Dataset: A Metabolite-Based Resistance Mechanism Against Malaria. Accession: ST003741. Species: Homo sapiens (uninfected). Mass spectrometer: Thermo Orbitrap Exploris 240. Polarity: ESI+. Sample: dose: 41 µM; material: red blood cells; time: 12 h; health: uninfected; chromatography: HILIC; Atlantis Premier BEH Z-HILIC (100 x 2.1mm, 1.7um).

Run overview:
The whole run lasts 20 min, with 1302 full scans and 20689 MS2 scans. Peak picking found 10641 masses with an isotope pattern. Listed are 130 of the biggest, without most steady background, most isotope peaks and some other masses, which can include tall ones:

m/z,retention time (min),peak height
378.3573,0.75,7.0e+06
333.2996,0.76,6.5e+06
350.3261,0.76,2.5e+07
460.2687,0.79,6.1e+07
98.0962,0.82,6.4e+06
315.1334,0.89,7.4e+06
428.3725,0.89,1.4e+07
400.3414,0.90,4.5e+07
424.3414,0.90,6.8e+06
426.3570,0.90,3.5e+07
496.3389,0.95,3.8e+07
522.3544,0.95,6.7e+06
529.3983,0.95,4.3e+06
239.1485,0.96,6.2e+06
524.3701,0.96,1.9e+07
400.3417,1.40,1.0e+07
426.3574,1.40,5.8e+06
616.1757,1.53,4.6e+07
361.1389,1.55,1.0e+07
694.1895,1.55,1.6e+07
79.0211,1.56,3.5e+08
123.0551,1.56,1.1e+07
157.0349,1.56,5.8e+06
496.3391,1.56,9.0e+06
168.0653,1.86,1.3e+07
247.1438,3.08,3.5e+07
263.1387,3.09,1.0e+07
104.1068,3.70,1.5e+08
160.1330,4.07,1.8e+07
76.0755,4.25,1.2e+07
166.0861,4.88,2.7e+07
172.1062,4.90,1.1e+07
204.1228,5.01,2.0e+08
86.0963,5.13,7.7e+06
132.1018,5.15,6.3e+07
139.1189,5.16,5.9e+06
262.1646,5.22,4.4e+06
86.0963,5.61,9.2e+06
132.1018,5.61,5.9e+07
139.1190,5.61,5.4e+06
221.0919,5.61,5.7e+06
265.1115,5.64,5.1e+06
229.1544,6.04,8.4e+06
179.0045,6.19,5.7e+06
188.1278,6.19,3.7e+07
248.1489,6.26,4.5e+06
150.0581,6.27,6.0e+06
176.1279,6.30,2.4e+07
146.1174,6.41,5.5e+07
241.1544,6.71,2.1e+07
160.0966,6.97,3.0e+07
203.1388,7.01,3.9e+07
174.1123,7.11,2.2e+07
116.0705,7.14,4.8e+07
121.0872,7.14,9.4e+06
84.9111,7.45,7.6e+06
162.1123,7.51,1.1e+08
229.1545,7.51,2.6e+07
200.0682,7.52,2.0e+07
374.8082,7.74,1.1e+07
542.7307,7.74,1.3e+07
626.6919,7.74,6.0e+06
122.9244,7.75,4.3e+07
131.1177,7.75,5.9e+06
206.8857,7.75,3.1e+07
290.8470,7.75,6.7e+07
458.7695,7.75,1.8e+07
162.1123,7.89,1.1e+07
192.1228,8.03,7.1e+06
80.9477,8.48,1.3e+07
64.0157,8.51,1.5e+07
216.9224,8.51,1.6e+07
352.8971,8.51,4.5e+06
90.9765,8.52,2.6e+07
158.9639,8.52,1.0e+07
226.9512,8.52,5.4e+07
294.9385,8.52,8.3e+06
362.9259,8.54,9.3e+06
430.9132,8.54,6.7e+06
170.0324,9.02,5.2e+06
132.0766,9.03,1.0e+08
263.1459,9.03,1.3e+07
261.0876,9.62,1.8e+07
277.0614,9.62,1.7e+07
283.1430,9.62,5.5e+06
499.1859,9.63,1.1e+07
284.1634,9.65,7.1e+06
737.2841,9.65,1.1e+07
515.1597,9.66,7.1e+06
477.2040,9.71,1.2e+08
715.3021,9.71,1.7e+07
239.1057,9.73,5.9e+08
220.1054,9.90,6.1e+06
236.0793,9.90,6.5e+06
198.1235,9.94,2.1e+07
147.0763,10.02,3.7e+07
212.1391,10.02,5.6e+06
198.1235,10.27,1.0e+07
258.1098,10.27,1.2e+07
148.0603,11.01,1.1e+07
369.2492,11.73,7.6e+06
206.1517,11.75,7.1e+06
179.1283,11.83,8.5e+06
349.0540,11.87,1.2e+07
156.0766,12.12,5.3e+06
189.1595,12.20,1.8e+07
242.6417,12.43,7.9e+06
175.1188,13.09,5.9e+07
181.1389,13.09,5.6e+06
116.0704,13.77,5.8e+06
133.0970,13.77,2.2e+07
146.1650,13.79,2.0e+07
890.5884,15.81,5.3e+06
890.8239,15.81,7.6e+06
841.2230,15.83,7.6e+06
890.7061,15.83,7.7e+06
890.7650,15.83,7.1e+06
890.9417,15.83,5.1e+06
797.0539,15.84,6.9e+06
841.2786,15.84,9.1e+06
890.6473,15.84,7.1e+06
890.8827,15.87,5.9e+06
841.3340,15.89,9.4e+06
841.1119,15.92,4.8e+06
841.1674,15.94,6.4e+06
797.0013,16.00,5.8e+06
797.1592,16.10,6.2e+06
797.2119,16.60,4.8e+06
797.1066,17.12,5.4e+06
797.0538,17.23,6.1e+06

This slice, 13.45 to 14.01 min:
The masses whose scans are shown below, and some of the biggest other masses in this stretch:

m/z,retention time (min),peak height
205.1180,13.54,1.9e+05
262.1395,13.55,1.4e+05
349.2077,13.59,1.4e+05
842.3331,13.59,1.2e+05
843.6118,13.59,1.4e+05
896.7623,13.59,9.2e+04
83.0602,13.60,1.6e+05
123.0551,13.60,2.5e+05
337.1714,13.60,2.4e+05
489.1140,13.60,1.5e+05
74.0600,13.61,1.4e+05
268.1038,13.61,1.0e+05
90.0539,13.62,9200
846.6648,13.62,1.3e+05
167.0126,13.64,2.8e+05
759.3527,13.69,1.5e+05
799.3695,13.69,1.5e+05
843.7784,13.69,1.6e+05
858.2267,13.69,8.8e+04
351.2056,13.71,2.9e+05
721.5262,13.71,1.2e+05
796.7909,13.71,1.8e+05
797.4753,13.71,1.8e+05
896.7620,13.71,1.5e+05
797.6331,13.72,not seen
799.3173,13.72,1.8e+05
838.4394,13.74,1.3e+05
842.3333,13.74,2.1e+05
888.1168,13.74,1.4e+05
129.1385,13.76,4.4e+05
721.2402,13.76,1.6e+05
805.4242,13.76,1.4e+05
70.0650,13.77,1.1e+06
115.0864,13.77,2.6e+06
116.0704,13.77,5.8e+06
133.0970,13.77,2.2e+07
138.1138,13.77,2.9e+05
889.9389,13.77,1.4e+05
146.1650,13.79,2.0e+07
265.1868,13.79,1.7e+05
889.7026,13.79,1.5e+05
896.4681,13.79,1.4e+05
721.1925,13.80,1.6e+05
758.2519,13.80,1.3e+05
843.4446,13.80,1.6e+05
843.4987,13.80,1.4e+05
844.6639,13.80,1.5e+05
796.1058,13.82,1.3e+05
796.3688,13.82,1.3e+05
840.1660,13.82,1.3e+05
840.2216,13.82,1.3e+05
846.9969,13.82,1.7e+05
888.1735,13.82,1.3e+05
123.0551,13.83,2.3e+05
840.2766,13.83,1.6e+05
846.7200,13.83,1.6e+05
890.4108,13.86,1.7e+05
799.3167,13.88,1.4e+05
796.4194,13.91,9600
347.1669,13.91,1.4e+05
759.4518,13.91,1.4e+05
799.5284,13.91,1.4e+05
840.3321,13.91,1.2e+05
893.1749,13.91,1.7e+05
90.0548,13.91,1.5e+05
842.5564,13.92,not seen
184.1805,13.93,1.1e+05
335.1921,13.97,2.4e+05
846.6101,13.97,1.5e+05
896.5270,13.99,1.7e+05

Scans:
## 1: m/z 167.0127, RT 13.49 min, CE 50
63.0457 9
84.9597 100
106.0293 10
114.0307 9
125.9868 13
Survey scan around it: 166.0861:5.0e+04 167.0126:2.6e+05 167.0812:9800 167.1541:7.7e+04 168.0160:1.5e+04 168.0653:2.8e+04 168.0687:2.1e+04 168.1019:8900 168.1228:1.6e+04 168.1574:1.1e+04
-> Reads as inorganic or metal-containing ion. Confidence 0.65.

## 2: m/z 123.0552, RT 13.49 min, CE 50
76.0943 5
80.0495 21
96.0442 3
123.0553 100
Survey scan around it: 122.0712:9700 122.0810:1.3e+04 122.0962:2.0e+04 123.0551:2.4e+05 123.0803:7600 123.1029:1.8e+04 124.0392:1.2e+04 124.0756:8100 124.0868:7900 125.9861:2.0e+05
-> Neutral losses: HCN to 96.0442, HNCO to 80.0495. [M+H]+ of C6H6N2O; best candidate, uncertain: Nicotinamide, NC(=O)c1cccnc1. Confidence 0.51.
Ranked candidates for C6H6N2O [M+H]+: Nicotinamide, NC(=O)c1cccnc1: 51%; Isonicotinamide, NC(=O)c1ccncc1: 10%; something else: 39%

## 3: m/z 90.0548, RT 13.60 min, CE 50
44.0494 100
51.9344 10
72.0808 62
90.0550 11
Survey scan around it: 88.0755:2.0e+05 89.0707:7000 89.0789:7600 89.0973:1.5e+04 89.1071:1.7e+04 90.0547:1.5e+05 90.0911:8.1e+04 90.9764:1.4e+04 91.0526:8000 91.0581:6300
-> Neutral losses: CH2O2 to 44.0494. C3H8NO2+; most likely C3H7NO2 as [M+H]+. No structure assigned. Confidence 0.76.
Ranked candidates for C3H7NO2 [M+H]+: Sarcosine, CNCC(=O)O: 14%; something else: 86%

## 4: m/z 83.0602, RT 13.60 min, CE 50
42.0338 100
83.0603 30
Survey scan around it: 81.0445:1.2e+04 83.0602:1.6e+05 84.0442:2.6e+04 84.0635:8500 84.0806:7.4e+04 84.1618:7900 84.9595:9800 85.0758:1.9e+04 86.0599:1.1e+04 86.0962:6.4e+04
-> The ion is C4H7N2+. This scan alone may not settle the call. Confidence 0.98.

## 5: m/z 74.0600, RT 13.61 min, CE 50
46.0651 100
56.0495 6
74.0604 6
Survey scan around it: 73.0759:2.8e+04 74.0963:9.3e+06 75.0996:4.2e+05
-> Neutral losses: CO to 46.0651. Assigned ions: 56.0495 C3H6N+, 46.0651 C2H8N+. [M+H]+ of C3H7NO; best candidate, uncertain: Dimethylformamide, CN(C)C=O. Confidence 0.53. The spectrum may be mixed.
Ranked candidates for C3H7NO [M+H]+: Dimethylformamide, CN(C)C=O: 53%; N-Methylacetamide, CNC(C)=O: 13%; Aminoacetone, CC(=O)CN: 4%; Propanamide, CCC(N)=O: 3%; something else: 27%

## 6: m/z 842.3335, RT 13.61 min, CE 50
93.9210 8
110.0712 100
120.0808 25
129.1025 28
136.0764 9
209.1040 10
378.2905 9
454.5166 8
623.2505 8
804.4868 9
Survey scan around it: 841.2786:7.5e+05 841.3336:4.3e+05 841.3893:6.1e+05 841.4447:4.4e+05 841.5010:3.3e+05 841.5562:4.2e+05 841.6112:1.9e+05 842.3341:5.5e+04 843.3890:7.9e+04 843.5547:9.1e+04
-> By mass alone: 129.1025 C6H13N2O+, 120.0808 C8H10N+, 110.0712 C5H8N3+. The spectrum may be mixed.

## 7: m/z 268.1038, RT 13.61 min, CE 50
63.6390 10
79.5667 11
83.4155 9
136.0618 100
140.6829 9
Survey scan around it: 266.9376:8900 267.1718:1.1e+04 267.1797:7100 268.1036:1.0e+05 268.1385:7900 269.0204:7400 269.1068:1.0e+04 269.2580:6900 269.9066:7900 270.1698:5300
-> Neutral losses: C5H8O4 to 136.0618. The ion is C10H14N5O4+. This scan alone may not settle the call. Confidence 0.97.
Ranked candidates for C10H13N5O4 [M+H]+: 2-(hydroxymethyl)-5-(2-imino-1H-purin-9-yl)oxolane-3,4-diol, N=c1nc2c(c[nH]1)ncn2C1OC(CO)C(O)C1O: 14%; Adenosine, Nc1ncnc2c1ncn2C1OC(CO)C(O)C1O: 5%; 2-(6-aminopurin-9-yl)oxane-3,4,5-triol, Nc1ncnc2c1ncn2C1OCC(O)C(O)C1O: 4%; something else: 77%

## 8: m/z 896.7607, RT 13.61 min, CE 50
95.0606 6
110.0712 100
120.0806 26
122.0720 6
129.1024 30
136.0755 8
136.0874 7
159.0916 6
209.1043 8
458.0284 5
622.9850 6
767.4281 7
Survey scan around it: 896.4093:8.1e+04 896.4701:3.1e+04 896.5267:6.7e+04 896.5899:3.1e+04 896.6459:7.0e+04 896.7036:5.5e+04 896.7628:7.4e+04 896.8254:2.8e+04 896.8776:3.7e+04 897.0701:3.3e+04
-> By mass alone: 159.0916 C10H11N2+, 136.0755 C8H10NO+, 129.1024 C6H13N2O+, 120.0806 C8H10N+, 110.0712 C5H8N3+. The spectrum may be mixed.

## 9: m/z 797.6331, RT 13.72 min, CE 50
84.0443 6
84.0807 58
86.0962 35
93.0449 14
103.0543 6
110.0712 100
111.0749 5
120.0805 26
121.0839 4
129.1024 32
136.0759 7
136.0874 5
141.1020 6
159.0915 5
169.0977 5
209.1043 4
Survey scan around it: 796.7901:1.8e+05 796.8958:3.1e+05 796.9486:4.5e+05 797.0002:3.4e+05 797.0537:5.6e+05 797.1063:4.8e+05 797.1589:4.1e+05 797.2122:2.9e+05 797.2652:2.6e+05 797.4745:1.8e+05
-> By mass alone: 129.1024 C6H13N2O+, 120.0805 C8H10N+, 110.0712 C5H8N3+, 86.0962 C5H12N+, 84.0807 C5H10N+.

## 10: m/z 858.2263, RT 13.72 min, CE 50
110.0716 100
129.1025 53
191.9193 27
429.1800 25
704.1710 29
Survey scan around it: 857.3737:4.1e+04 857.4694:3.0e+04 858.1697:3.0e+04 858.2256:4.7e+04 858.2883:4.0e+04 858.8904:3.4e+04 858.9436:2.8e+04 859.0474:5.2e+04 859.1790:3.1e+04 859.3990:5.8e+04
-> By mass alone: 129.1025 C6H13N2O+, 110.0716 C5H8N3+. The spectrum may be mixed.

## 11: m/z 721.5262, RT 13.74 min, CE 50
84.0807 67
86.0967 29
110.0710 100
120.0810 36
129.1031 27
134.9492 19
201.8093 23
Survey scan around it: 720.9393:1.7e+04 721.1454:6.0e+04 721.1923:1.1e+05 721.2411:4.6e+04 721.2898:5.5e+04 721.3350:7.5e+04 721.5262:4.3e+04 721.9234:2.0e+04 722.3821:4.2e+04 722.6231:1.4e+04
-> By mass alone: 120.0810 C8H10N+, 110.0710 C5H8N3+, 86.0967 C5H12N+, 84.0807 C5H10N+. The spectrum may be mixed.

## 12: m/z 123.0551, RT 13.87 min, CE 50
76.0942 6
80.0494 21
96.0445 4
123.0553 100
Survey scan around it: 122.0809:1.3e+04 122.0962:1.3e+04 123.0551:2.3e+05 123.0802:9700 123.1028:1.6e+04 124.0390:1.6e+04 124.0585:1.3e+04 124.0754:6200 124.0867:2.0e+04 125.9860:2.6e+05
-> Neutral losses: HCN to 96.0445, HNCO to 80.0494. Assigned product ions: 96.0445 C5H6NO+, 80.0494 C5H6N+. [M+H]+ of C6H6N2O; best candidate, uncertain: Nicotinamide, NC(=O)c1cccnc1. Confidence 0.54.
Ranked candidates for C6H6N2O [M+H]+: Nicotinamide, NC(=O)c1cccnc1: 54%; Isonicotinamide, NC(=O)c1ccncc1: 12%; something else: 34%

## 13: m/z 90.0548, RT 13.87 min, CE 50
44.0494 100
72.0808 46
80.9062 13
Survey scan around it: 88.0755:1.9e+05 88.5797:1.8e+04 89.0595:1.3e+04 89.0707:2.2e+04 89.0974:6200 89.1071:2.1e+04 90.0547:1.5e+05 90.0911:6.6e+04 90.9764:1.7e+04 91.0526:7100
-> Neutral losses: CH2O2 to 44.0494. C3H8NO2+; most likely C3H7NO2 as [M+H]+. No structure assigned. Confidence 0.83.
Ranked candidates for C3H7NO2 [M+H]+: Alanine, CC(N)C(=O)O: 14%; Sarcosine, CNCC(=O)O: 3%; something else: 83%

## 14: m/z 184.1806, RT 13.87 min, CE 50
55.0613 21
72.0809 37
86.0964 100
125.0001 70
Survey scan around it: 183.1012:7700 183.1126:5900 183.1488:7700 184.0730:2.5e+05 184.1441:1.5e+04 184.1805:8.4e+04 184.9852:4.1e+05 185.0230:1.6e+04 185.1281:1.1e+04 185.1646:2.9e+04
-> Assigned product ions: 86.0964 C5H12N+, 72.0809 C4H10N+. C10H22N3+; most likely C10H21N3 as [M+H]+. No structure assigned. Confidence 0.83. The spectrum may be mixed.
Ranked candidates for C10H21N3 [M+H]+: 3-[3-(diethylamino)propylamino]propanenitrile, CCN(CC)CCCNCCC#N: 10%; something else: 90%

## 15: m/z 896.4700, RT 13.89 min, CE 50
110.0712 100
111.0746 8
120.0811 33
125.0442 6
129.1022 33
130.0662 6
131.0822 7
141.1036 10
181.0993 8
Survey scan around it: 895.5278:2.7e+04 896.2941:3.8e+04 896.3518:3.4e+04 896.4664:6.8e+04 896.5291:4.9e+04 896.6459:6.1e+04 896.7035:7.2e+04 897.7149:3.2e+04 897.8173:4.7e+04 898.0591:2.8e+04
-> By mass alone: 129.1022 C6H13N2O+, 120.0811 C8H10N+, 110.0712 C5H8N3+. The spectrum may be mixed.

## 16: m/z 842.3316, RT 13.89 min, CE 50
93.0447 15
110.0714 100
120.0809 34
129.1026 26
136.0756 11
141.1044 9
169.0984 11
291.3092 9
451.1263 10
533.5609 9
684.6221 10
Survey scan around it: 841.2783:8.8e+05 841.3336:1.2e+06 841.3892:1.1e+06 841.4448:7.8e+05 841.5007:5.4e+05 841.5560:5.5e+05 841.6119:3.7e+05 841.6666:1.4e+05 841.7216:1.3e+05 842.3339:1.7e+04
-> By mass alone: 136.0756 C8H10NO+, 129.1026 C6H13N2O+, 120.0809 C8H10N+, 110.0714 C5H8N3+, 93.0447 C5H5N2+. The spectrum may be mixed.

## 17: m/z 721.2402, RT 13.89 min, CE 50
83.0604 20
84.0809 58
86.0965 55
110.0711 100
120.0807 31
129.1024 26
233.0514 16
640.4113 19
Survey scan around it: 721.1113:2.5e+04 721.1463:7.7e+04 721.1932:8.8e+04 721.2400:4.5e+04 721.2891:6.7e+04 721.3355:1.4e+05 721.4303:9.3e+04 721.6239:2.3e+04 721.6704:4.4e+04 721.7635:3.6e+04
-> By mass alone: 129.1024 C6H13N2O+, 120.0807 C8H10N+, 110.0711 C5H8N3+, 86.0965 C5H12N+, 84.0809 C5H10N+. Formula candidates: C28H41N4O18+ 0.41. The spectrum may be mixed.

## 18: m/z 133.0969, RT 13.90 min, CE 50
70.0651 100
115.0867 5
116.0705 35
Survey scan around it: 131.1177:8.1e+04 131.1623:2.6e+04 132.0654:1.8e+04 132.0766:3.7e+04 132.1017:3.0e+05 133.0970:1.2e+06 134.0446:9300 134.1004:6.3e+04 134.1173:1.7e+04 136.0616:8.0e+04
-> Neutral losses: NH3 to 116.0705. [M+H]+ of C5H12N2O2, probably Ornithine, NCCCC(N)C(=O)O. Confidence 0.83. Class: Carboxylic acids and derivatives.
Ranked candidates for C5H12N2O2 [M+H]+: Ornithine, NCCCC(N)C(=O)O: 83%; something else: 17%

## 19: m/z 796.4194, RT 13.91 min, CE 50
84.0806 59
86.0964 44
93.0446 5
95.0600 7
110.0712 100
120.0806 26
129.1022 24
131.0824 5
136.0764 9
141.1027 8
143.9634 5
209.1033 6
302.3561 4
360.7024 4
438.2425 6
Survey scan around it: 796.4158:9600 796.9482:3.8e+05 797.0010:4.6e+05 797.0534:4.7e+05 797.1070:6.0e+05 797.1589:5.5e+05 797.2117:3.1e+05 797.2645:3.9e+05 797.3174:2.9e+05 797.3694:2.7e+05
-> By mass alone: 129.1022 C6H13N2O+, 120.0806 C8H10N+, 110.0712 C5H8N3+, 86.0964 C5H12N+, 84.0806 C5H10N+. The spectrum may be mixed.

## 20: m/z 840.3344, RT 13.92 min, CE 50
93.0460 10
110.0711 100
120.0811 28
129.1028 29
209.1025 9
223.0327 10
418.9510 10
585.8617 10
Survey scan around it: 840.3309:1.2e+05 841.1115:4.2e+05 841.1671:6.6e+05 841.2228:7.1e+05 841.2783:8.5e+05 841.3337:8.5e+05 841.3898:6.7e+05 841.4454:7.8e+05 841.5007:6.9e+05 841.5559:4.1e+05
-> By mass alone: 120.0811 C8H10N+, 110.0711 C5H8N3+. The spectrum may be mixed.

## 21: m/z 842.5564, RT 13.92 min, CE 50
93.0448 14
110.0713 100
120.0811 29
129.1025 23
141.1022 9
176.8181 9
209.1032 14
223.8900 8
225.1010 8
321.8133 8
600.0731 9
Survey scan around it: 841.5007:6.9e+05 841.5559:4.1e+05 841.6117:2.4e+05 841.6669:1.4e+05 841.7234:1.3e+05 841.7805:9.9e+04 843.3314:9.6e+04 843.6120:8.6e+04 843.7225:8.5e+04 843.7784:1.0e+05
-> By mass alone: 141.1022 C7H13N2O+, 129.1025 C6H13N2O+, 120.0811 C8H10N+, 110.0713 C5H8N3+, 93.0448 C5H5N2+.

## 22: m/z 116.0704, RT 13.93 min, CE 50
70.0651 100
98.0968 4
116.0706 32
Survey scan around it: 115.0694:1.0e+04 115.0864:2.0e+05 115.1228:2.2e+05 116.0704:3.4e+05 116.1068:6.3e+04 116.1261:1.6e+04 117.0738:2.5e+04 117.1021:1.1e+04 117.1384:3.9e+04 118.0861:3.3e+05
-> Appears at about the same time as scan 18, and the two masses fit one molecule, C5H12N2O2, as [M+H]+ there and [M+H-NH3]+ here. From this scan alone: Neutral losses: CH2O2 to 70.0651. [M+H]+ of C5H9NO2, probably Proline, O=C(O)C1CCCN1. Confidence 0.88. Class: Carboxylic acids and derivatives.
Ranked candidates for C5H9NO2 [M+H]+: Proline, O=C(O)C1CCCN1: 88%; something else: 12%

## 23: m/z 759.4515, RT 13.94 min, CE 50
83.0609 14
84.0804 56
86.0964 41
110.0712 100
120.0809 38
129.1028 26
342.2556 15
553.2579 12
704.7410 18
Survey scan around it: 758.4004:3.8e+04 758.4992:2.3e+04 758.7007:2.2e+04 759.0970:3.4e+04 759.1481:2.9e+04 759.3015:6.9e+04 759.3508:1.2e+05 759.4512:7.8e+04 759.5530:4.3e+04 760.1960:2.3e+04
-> By mass alone: 120.0809 C8H10N+, 110.0712 C5H8N3+, 86.0964 C5H12N+, 84.0804 C5H10N+. The spectrum may be mixed.

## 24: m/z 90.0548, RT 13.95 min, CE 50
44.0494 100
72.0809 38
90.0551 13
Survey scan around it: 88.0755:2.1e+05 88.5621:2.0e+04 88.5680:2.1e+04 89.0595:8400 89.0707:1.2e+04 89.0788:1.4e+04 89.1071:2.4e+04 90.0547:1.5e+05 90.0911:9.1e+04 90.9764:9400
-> Neutral losses: CH2O2 to 44.0494. [M+H]+ of C3H7NO2; best candidate, uncertain: Alanine, CC(N)C(=O)O. Confidence 0.51. Class: Carboxylic acids and derivatives.
Ranked candidates for C3H7NO2 [M+H]+: Alanine, CC(N)C(=O)O: 51%; Sarcosine, CNCC(=O)O: 13%; something else: 36%

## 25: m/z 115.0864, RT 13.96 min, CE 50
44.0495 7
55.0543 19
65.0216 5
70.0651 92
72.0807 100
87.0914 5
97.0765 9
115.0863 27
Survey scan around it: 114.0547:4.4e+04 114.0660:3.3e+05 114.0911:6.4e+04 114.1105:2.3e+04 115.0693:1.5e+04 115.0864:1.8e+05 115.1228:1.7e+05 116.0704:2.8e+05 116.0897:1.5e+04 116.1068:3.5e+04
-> Comes out with scan 18, and the two masses fit one molecule, C5H12N2O2, as [M+H]+ there and [M+H-H2O]+ here. The ion is then C5H11N2O+.
Ranked candidates: 3-aminopiperidin-2-one, NC1CCCNC1=O as [M+H]+: 46%; Ornithine, NCCCC(N)C(=O)O as [M+H-H2O]+: 18%; something else: 36%

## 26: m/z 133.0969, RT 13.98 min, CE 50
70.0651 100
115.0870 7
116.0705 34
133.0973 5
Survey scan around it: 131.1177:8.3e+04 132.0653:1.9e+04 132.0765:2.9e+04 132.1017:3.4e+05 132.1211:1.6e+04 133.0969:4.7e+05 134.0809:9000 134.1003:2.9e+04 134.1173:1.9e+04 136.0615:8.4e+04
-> Neutral losses: NH3 to 116.0705. Fragment formulas: 116.0705 C5H10NO2+, 115.0870 C5H11N2O+, 70.0651 C4H8N+. [M+H]+ of C5H12N2O2, probably Ornithine, NCCCC(N)C(=O)O. Confidence 0.83. Class: Carboxylic acids and derivatives.
Ranked candidates for C5H12N2O2 [M+H]+: Ornithine, NCCCC(N)C(=O)O: 83%; something else: 17%

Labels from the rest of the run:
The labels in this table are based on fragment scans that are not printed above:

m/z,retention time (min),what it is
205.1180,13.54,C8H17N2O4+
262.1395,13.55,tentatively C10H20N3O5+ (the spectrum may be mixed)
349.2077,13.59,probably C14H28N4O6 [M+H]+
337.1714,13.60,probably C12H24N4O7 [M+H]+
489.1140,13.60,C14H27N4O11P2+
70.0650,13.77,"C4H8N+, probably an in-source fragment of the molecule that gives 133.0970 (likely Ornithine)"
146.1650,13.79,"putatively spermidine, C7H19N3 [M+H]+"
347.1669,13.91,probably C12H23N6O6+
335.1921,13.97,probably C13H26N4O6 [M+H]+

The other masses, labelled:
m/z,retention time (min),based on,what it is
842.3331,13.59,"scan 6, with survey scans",probably an isotope peak of 842.0005
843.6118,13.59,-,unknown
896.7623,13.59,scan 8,unknown
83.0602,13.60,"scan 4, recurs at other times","probably C4H7N2+ (perhaps background, or a peak's tail)"
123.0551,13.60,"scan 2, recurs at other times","tentatively Nicotinamide, C6H6N2O [M+H]+ (perhaps background, or a peak's tail)"
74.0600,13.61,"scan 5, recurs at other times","tentatively Dimethylformamide, C3H7NO [M+H]+ (the spectrum may be mixed), usually a lab contaminant (perhaps background, or a peak's tail)"
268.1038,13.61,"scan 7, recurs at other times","probably C10H14N5O4+ (perhaps background, or a peak's tail)"
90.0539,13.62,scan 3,probably C3H7NO2 [M+H]+
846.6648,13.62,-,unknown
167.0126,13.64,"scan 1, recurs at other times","probably an inorganic or metal-containing ion (perhaps background, or a peak's tail)"
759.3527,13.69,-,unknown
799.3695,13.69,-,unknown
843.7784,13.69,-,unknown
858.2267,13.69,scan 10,unknown
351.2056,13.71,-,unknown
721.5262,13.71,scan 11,unknown
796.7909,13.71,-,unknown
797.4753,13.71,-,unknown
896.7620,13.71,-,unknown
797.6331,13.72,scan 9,unknown
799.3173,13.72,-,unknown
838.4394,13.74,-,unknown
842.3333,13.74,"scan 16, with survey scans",probably an isotope peak of 842.0024
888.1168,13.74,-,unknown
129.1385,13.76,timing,probably [M+H-NH3]+ of the molecule that gives 146.1650 (putatively spermidine)
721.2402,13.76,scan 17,unknown
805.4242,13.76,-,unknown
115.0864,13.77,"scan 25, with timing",probably [M+H-H2O]+ of the molecule that gives 133.0970 (likely Ornithine)
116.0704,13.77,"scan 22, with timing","likely Proline, C5H9NO2 [M+H]+, though it may just be [M+H-NH3]+ of the molecule that gives 133.0970 (likely Ornithine)"
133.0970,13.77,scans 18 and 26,"likely Ornithine, C5H12N2O2 [M+H]+"
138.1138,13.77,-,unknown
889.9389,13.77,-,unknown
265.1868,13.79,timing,probably [2M+H]+ of the molecule that gives 133.0970 (likely Ornithine)
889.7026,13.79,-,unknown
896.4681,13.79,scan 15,unknown
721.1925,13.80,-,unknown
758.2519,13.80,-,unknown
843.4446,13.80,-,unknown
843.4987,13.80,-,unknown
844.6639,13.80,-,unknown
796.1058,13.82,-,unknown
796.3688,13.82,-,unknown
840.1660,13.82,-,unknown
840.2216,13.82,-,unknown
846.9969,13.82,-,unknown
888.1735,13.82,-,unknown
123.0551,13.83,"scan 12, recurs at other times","tentatively Nicotinamide, C6H6N2O [M+H]+ (perhaps background, or a peak's tail)"
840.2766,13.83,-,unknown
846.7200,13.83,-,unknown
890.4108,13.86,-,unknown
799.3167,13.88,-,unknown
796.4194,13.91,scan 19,unknown
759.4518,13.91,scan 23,unknown
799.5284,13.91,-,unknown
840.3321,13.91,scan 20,unknown
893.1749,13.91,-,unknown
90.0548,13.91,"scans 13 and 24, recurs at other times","tentatively Alanine, C3H7NO2 [M+H]+ (perhaps background, or a peak's tail)"
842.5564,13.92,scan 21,unknown
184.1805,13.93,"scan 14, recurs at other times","probably C10H21N3 [M+H]+ (the spectrum may be mixed) (perhaps background, or a peak's tail)"
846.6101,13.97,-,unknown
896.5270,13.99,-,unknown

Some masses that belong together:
- At 13.77 min, 4 masses probably come from one molecule, likely Ornithine (C5H12N2O2): 133.0970 [M+H]+, 115.0864 [M+H-H2O]+, 265.1868 [2M+H]+ and 70.0650 fragment.
- At 13.79 min, 2 masses probably come from one molecule, putatively spermidine (C7H19N3): 146.1650 [M+H]+ and 129.1385 [M+H-NH3]+.